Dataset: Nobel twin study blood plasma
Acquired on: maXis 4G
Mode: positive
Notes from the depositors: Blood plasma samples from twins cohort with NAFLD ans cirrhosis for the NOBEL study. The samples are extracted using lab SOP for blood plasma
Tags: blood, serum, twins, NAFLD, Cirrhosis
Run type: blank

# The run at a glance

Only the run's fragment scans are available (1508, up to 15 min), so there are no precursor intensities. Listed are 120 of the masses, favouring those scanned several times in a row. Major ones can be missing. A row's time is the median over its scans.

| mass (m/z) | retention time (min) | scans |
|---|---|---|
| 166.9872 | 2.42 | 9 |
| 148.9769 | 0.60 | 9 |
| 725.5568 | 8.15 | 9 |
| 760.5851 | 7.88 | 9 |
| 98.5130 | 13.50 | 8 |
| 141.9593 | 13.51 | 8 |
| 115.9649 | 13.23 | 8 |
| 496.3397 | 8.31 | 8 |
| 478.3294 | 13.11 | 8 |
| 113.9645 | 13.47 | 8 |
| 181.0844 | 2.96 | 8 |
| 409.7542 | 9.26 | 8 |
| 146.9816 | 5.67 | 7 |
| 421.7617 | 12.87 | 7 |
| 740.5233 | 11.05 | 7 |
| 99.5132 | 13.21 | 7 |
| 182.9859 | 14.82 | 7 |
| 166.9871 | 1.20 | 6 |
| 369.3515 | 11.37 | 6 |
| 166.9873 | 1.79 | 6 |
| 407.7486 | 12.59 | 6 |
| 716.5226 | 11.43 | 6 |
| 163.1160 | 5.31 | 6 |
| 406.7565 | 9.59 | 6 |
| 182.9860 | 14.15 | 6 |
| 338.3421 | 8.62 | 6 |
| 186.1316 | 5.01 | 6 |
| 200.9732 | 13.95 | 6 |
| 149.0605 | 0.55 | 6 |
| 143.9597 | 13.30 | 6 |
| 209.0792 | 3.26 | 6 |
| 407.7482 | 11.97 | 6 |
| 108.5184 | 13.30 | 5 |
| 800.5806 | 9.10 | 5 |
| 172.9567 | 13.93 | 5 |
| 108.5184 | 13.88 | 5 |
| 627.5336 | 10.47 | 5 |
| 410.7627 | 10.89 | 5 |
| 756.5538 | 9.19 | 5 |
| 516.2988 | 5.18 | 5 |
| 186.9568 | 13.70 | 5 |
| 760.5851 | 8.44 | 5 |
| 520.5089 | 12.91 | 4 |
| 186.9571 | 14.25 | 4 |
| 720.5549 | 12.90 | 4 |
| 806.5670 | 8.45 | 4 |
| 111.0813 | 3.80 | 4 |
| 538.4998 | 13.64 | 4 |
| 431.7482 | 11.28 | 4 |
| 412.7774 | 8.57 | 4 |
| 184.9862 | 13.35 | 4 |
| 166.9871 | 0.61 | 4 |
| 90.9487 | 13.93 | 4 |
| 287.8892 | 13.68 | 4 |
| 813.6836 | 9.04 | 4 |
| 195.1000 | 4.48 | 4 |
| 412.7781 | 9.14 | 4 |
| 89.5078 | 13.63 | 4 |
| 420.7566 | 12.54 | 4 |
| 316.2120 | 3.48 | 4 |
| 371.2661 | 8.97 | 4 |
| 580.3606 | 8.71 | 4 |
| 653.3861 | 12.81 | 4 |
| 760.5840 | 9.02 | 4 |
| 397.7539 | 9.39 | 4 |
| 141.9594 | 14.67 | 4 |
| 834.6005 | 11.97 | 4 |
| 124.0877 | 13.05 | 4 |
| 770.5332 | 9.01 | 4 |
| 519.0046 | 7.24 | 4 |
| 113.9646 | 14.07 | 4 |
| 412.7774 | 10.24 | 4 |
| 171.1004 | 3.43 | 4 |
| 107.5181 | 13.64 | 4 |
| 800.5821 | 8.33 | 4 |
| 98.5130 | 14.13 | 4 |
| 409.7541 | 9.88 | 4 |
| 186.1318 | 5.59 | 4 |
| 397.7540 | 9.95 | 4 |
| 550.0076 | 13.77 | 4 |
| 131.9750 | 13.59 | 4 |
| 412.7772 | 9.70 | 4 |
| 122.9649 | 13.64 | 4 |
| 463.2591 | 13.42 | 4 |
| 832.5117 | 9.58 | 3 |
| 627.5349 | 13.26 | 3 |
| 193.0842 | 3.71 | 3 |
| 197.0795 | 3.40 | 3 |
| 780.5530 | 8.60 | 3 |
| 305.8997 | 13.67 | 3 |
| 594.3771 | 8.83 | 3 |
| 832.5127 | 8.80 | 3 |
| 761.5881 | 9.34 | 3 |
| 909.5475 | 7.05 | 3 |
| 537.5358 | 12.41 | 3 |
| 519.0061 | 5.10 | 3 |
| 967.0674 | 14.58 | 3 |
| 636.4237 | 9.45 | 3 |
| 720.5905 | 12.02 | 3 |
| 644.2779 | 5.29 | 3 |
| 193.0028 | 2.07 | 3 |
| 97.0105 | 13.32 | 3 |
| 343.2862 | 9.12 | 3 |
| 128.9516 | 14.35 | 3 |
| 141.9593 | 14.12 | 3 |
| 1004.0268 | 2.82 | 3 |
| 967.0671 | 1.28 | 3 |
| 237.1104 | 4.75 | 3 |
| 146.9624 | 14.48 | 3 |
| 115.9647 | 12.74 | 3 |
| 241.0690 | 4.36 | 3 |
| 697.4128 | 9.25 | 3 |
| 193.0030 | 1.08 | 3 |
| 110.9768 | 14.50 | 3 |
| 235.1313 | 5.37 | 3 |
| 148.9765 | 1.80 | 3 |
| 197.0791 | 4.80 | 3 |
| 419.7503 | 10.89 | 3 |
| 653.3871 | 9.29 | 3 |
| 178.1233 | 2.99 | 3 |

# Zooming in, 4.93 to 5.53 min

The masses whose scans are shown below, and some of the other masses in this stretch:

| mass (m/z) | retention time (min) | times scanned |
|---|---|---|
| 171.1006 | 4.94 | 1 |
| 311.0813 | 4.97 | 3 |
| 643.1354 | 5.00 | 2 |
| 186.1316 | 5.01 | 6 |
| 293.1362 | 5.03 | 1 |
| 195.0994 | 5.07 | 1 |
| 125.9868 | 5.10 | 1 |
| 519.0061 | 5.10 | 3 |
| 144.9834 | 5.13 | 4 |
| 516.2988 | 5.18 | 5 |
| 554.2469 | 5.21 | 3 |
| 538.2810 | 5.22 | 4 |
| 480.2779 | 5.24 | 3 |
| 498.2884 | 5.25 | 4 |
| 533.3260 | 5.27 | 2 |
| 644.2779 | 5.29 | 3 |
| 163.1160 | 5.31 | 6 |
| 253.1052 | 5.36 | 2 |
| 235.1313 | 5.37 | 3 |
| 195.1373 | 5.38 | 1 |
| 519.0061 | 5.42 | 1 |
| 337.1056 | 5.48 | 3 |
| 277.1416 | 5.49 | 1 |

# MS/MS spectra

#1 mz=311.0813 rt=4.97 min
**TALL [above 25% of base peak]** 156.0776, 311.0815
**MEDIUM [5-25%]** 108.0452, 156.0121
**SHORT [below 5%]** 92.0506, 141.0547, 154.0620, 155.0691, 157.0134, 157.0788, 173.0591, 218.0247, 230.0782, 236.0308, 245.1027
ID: Neutral formula C12H14N4O4S ([M+H]+); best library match Sulfadimethoxine, SMILES S(=O)(=O)(Nc1cc(OC)nc(OC)n1)c1ccc(N)cc1. The spectrum does not separate it from Sulfadoxine (COc1ncnc(NS(=O)(=O)c2ccc(N)cc2)c1OC).
Peak formulas, by exact mass: 108.0452 C6H6NO+; 154.0620 C6H8N3O2+; 156.0121 C6H6NO2S+; 156.0776 C6H10N3O2+; 218.0247 C9H6N4OS+•; 245.1027 C12H13N4O2+ (H2O2S lost); 311.0815 C12H15N4O4S+ precursor

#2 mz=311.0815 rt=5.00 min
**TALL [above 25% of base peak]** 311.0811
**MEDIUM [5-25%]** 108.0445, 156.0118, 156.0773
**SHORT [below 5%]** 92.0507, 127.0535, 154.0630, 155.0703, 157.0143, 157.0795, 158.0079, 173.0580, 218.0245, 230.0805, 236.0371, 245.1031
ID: Level 2: Sulfadimethoxine | C12H14N4O4S | [M+H]+ | COc1cc(NS(=O)(=O)c2ccc(N)cc2)nc(OC)n1 The isomer Sulfadoxine (COc1ncnc(NS(=O)(=O)c2ccc(N)cc2)c1OC) fits about as well.
Peak formulas, by exact mass: 108.0445 C6H6NO+; 127.0535 C10H7+; 155.0703 C8H11O3+; 156.0118 C6H6NO2S+; 156.0773 C6H10N3O2+; 218.0245 C9H6N4OS+•; 236.0371 C11H10NO3S+ (CH5N3O lost); 245.1031 C12H13N4O2+ (H2O2S lost); 311.0811 C12H15N4O4S+ precursor

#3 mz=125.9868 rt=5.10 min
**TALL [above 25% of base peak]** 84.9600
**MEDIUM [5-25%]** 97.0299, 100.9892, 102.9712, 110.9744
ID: Reads as inorganic or metal-containing ion.

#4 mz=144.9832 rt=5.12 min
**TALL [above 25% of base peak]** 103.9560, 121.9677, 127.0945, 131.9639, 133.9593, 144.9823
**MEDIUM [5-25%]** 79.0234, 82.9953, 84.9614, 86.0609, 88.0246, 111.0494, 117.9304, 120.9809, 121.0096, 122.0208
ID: Reads as chromium adduct ion (CrC2H7NO3+). A better scan would help confirm this.

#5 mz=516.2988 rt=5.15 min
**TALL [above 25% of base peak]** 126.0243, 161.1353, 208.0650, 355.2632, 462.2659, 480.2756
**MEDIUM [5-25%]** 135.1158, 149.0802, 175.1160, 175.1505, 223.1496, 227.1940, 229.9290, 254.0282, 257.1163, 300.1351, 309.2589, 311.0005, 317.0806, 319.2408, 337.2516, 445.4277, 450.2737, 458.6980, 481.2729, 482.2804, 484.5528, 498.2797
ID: Ion formula C26H46NO7S+; adduct and structure open.

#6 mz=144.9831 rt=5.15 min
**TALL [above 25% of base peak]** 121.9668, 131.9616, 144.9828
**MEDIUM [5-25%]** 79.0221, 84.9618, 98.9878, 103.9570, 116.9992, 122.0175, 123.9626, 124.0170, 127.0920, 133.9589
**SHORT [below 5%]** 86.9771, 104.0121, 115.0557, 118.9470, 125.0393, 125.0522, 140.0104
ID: Reads as chromium adduct ion (CrC2H7NO3+).

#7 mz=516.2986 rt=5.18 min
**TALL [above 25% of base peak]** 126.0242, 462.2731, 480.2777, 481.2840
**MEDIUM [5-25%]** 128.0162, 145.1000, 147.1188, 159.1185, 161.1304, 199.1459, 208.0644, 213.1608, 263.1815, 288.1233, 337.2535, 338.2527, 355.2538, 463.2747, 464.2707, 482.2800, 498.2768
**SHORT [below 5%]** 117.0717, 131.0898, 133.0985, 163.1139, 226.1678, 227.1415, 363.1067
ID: Ion formula C26H46NO7S+; adduct and structure open. A better scan would help confirm this.
Structure candidates for C26H45NO7S [M+H]+, most likely first: taurohyocholic acid, CC(CCC(=O)NCCS(=O)(=O)O)C1CCC2C3C(O)C(O)C4CC(O)CCC4(C)C3CCC12C (0.09); CC(CCC(=O)NCCS(=O)(=O)O)C1CCC2C3(O)CCC4CC(O)CCC4(C)C3CC(O)C12C (0.06); other (0.85)
Peak formulas, by exact mass: 128.0162 C5H6NOS+; 131.0898 C7H15S+; 208.0644 C7H14NO4S+; 263.1815 C17H27S+; 337.2535 C24H33O+; 480.2777 C26H42NO5S+ (2 H2O lost)

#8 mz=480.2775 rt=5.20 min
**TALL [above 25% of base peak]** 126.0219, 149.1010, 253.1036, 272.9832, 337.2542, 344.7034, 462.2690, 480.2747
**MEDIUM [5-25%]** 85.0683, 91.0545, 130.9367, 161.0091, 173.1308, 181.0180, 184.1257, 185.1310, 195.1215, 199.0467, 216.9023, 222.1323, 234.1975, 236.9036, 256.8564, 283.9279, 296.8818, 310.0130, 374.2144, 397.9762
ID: Best ion formula, uncertain: C26H42NO5S+.

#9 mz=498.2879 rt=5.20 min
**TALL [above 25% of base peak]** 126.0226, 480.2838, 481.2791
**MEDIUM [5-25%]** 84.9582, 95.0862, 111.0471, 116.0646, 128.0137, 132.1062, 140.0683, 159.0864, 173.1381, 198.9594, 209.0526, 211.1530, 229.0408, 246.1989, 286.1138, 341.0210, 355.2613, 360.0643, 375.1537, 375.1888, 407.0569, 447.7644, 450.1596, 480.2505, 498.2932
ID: Best ion formula, uncertain: C26H44NO6S+. Some main peaks are unassigned, so the spectrum may be mixed.

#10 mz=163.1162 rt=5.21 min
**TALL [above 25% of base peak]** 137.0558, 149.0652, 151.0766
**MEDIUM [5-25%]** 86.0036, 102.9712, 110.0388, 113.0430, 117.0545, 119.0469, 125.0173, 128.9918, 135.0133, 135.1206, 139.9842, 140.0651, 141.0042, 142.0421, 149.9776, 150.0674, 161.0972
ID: Mass differences fit CO to 135.1206.

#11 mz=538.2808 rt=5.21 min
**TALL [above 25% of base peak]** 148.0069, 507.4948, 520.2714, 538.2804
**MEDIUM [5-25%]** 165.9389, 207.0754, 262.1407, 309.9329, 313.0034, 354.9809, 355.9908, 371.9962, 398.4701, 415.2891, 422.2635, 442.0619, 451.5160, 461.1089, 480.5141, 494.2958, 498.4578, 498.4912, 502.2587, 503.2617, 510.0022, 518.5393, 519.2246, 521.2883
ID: C26H45NNaO7S+; most likely C26H45NO7S as [M+Na]+. No structure assigned.

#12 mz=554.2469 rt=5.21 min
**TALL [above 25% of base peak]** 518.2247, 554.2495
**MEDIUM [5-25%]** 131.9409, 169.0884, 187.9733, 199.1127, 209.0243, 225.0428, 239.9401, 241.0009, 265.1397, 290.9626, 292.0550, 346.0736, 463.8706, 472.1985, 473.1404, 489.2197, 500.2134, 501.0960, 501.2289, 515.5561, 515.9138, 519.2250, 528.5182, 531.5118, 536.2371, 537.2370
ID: Mass differences fit H2O to 536.2371, 2 H2O to 518.2247, 3 H2O to 500.2134.

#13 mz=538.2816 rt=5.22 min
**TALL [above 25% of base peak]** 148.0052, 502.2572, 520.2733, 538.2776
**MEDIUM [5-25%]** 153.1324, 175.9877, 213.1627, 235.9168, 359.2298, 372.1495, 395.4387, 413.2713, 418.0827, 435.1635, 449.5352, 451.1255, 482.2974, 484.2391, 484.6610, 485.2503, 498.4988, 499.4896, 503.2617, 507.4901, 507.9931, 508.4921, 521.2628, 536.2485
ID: Ion formula C26H45NNaO7S+; adduct and structure open.

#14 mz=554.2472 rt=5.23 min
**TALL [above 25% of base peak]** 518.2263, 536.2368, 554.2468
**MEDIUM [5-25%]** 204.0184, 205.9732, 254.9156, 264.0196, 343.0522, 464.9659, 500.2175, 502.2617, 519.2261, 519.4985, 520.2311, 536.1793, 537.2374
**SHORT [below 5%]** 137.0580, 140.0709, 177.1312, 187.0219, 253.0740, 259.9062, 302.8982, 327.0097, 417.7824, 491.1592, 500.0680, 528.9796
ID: Mass differences fit H2O to 536.2368, 2 H2O to 518.2263, 3 H2O to 500.2175. Candidate ion formulas, none certain: C27H37N3NaO8+ 0.29.

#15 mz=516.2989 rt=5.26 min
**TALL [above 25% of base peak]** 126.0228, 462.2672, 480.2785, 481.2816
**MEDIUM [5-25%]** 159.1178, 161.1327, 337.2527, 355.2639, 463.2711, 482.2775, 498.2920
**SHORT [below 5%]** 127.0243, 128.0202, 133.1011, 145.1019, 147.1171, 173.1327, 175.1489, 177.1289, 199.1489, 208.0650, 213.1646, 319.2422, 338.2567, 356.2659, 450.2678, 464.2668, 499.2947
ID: Elutes with scan 11, and the two masses fit one molecule, C26H45NO7S, as [M+Na]+ there and [M+H]+ here. [M+H]+ of C26H45NO7S: taurohyocholic acid, CC(CCC(=O)NCCS(=O)(=O)O)C1CCC2C3C(O)C(O)C4CC(O)CCC4(C)C3CCC12C, or an isomer much like it.
Structure candidates for C26H45NO7S [M+H]+, most likely first: taurohyocholic acid, CC(CCC(=O)NCCS(=O)(=O)O)C1CCC2C3C(O)C(O)C4CC(O)CCC4(C)C3CCC12C (0.28); CC(CCC(=O)NCCS(=O)(=O)O)C1CCC2C3CC(O)C4CC(O)CCC4(C)C3CC(O)C12C (0.07); CC(CCC(=O)NCCS(=O)(=O)O)C1CCC2C3(O)CCC4CC(O)CCC4(C)C3CC(O)C12C (0.05); other (0.60)
Peak formulas, by exact mass: 126.0228 C2H8NO3S+; 159.1178 C12H15+; 161.1327 C12H17+; 319.2422 C24H31+; 337.2527 C24H33O+; 355.2639 C24H35O2+; 462.2672 C26H40NO4S+ (3 H2O lost); 480.2785 C26H42NO5S+ (2 H2O lost)

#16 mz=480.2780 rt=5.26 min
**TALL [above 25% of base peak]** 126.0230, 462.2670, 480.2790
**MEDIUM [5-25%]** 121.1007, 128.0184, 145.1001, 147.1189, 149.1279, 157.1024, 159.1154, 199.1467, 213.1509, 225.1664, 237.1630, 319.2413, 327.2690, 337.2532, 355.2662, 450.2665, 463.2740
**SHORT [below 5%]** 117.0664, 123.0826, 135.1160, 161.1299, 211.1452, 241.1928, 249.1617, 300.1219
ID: Ion formula C26H42NO5S+; adduct and structure open. Possibly formed in the source.

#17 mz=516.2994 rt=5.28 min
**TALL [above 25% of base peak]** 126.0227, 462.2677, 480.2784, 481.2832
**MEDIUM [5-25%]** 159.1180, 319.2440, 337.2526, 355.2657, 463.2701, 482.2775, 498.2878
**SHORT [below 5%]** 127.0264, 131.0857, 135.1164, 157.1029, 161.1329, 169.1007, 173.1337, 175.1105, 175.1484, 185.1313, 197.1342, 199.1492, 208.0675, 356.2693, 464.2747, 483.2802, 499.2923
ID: Appears at about the same time as scan 11, and together they fit one molecule, C26H45NO7S, as [M+Na]+ there and [M+H]+ here. [M+H]+ of C26H45NO7S. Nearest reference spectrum taurohyocholic acid, C1C(O)CCC2(C)C1C(O)C(O)C1C3CCC(C(C)CCC(=O)NCCS(=O)(=O)O)C3(C)CCC12; the fit is partial, so an isomer is as likely.
Peak formulas, by exact mass: 126.0227 C2H8NO3S+; 319.2440 C21H35S+; 337.2526 C24H33O+; 355.2657 C21H39O2S+; 462.2677 C26H40NO4S+ (3 H2O lost); 480.2784 C26H42NO5S+ (2 H2O lost); 498.2878 C26H44NO6S+ (H2O lost)

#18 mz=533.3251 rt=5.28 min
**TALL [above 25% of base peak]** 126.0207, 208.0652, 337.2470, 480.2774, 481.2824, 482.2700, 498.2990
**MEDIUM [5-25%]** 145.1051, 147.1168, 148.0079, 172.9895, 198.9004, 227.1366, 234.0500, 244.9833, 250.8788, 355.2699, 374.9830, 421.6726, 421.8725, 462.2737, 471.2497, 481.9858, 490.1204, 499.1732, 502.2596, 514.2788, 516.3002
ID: Elutes with scan 11, and together they fit one molecule, C26H45NO7S, as [M+Na]+ there and [M+NH4]+ here. That would make the ion C26H49N2O7S+.

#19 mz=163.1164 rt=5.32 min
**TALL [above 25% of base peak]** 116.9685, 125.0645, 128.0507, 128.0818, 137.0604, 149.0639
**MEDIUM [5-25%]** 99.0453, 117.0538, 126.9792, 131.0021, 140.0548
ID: Not annotated.

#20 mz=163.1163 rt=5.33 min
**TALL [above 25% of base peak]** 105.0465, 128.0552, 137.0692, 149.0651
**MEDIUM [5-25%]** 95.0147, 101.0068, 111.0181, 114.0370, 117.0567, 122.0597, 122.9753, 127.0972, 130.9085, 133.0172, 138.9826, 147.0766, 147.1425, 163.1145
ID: No confident match or formula.

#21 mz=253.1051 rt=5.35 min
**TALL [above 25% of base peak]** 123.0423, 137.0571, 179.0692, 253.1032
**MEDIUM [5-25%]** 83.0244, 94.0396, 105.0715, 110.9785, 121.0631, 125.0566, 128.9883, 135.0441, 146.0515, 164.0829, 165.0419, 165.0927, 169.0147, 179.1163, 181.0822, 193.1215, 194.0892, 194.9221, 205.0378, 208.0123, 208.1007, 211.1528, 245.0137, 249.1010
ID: Mass differences fit C5H8O4 to 121.0631.

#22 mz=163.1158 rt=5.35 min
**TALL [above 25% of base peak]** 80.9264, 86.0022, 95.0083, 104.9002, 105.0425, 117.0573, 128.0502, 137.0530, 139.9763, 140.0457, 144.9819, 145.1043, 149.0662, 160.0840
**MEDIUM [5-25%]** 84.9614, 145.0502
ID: Mass differences fit H2O to 145.1043.

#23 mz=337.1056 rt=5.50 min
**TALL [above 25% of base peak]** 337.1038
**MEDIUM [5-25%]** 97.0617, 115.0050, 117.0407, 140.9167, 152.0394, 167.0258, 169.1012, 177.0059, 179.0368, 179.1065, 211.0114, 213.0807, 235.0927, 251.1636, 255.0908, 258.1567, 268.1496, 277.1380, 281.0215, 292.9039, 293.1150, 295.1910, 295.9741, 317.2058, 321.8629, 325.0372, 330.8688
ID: Mass differences fit CO2 to 293.1150.

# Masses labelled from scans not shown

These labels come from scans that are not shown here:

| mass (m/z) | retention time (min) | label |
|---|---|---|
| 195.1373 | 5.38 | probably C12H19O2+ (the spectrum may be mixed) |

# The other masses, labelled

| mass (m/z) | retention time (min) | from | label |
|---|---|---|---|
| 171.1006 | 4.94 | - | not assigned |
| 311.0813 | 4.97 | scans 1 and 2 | putatively Sulfadimethoxine or an isomer, C12H14N4O4S [M+H]+, often an added standard |
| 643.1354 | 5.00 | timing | probably [2M+Na]+ of the molecule that gives 311.0813 (putatively Sulfadimethoxine or an isomer), often an added standard |
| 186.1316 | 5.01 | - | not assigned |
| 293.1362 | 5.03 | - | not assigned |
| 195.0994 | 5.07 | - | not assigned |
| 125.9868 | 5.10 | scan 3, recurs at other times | probably an inorganic or metal-containing ion (perhaps background, or a peak's tail) |
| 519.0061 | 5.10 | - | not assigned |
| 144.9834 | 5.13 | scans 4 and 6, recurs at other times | probably a chromium adduct ion (perhaps background, or a peak's tail) |
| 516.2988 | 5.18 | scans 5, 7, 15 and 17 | taurohyocholic acid or an isomer, C26H45NO7S [M+H]+ |
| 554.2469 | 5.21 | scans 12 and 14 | not assigned |
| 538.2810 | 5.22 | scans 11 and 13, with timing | probably [M+Na]+ of the molecule that gives 516.2988 (taurohyocholic acid or an isomer) |
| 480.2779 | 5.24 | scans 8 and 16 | tentatively C26H42NO5S+ |
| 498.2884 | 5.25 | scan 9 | tentatively C26H44NO6S+ (the spectrum may be mixed) |
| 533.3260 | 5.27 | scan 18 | probably C26H45NO7S [M+NH4]+ |
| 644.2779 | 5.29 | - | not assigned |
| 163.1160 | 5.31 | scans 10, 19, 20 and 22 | not assigned |
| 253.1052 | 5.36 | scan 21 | not assigned |
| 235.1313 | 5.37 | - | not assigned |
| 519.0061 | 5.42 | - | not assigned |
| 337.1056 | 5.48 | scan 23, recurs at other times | not assigned (perhaps background, or a peak's tail) |
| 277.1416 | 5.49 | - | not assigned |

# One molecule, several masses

- At 4.97 min, 2 masses probably come from one molecule, putatively Sulfadimethoxine or an isomer (C12H14N4O4S), often an added standard: 311.0813 [M+H]+ and 643.1354 [2M+Na]+.
- At 5.18 min, 2 masses probably come from one molecule, taurohyocholic acid or an isomer (C26H45NO7S): 516.2988 [M+H]+ and 538.2810 [M+Na]+.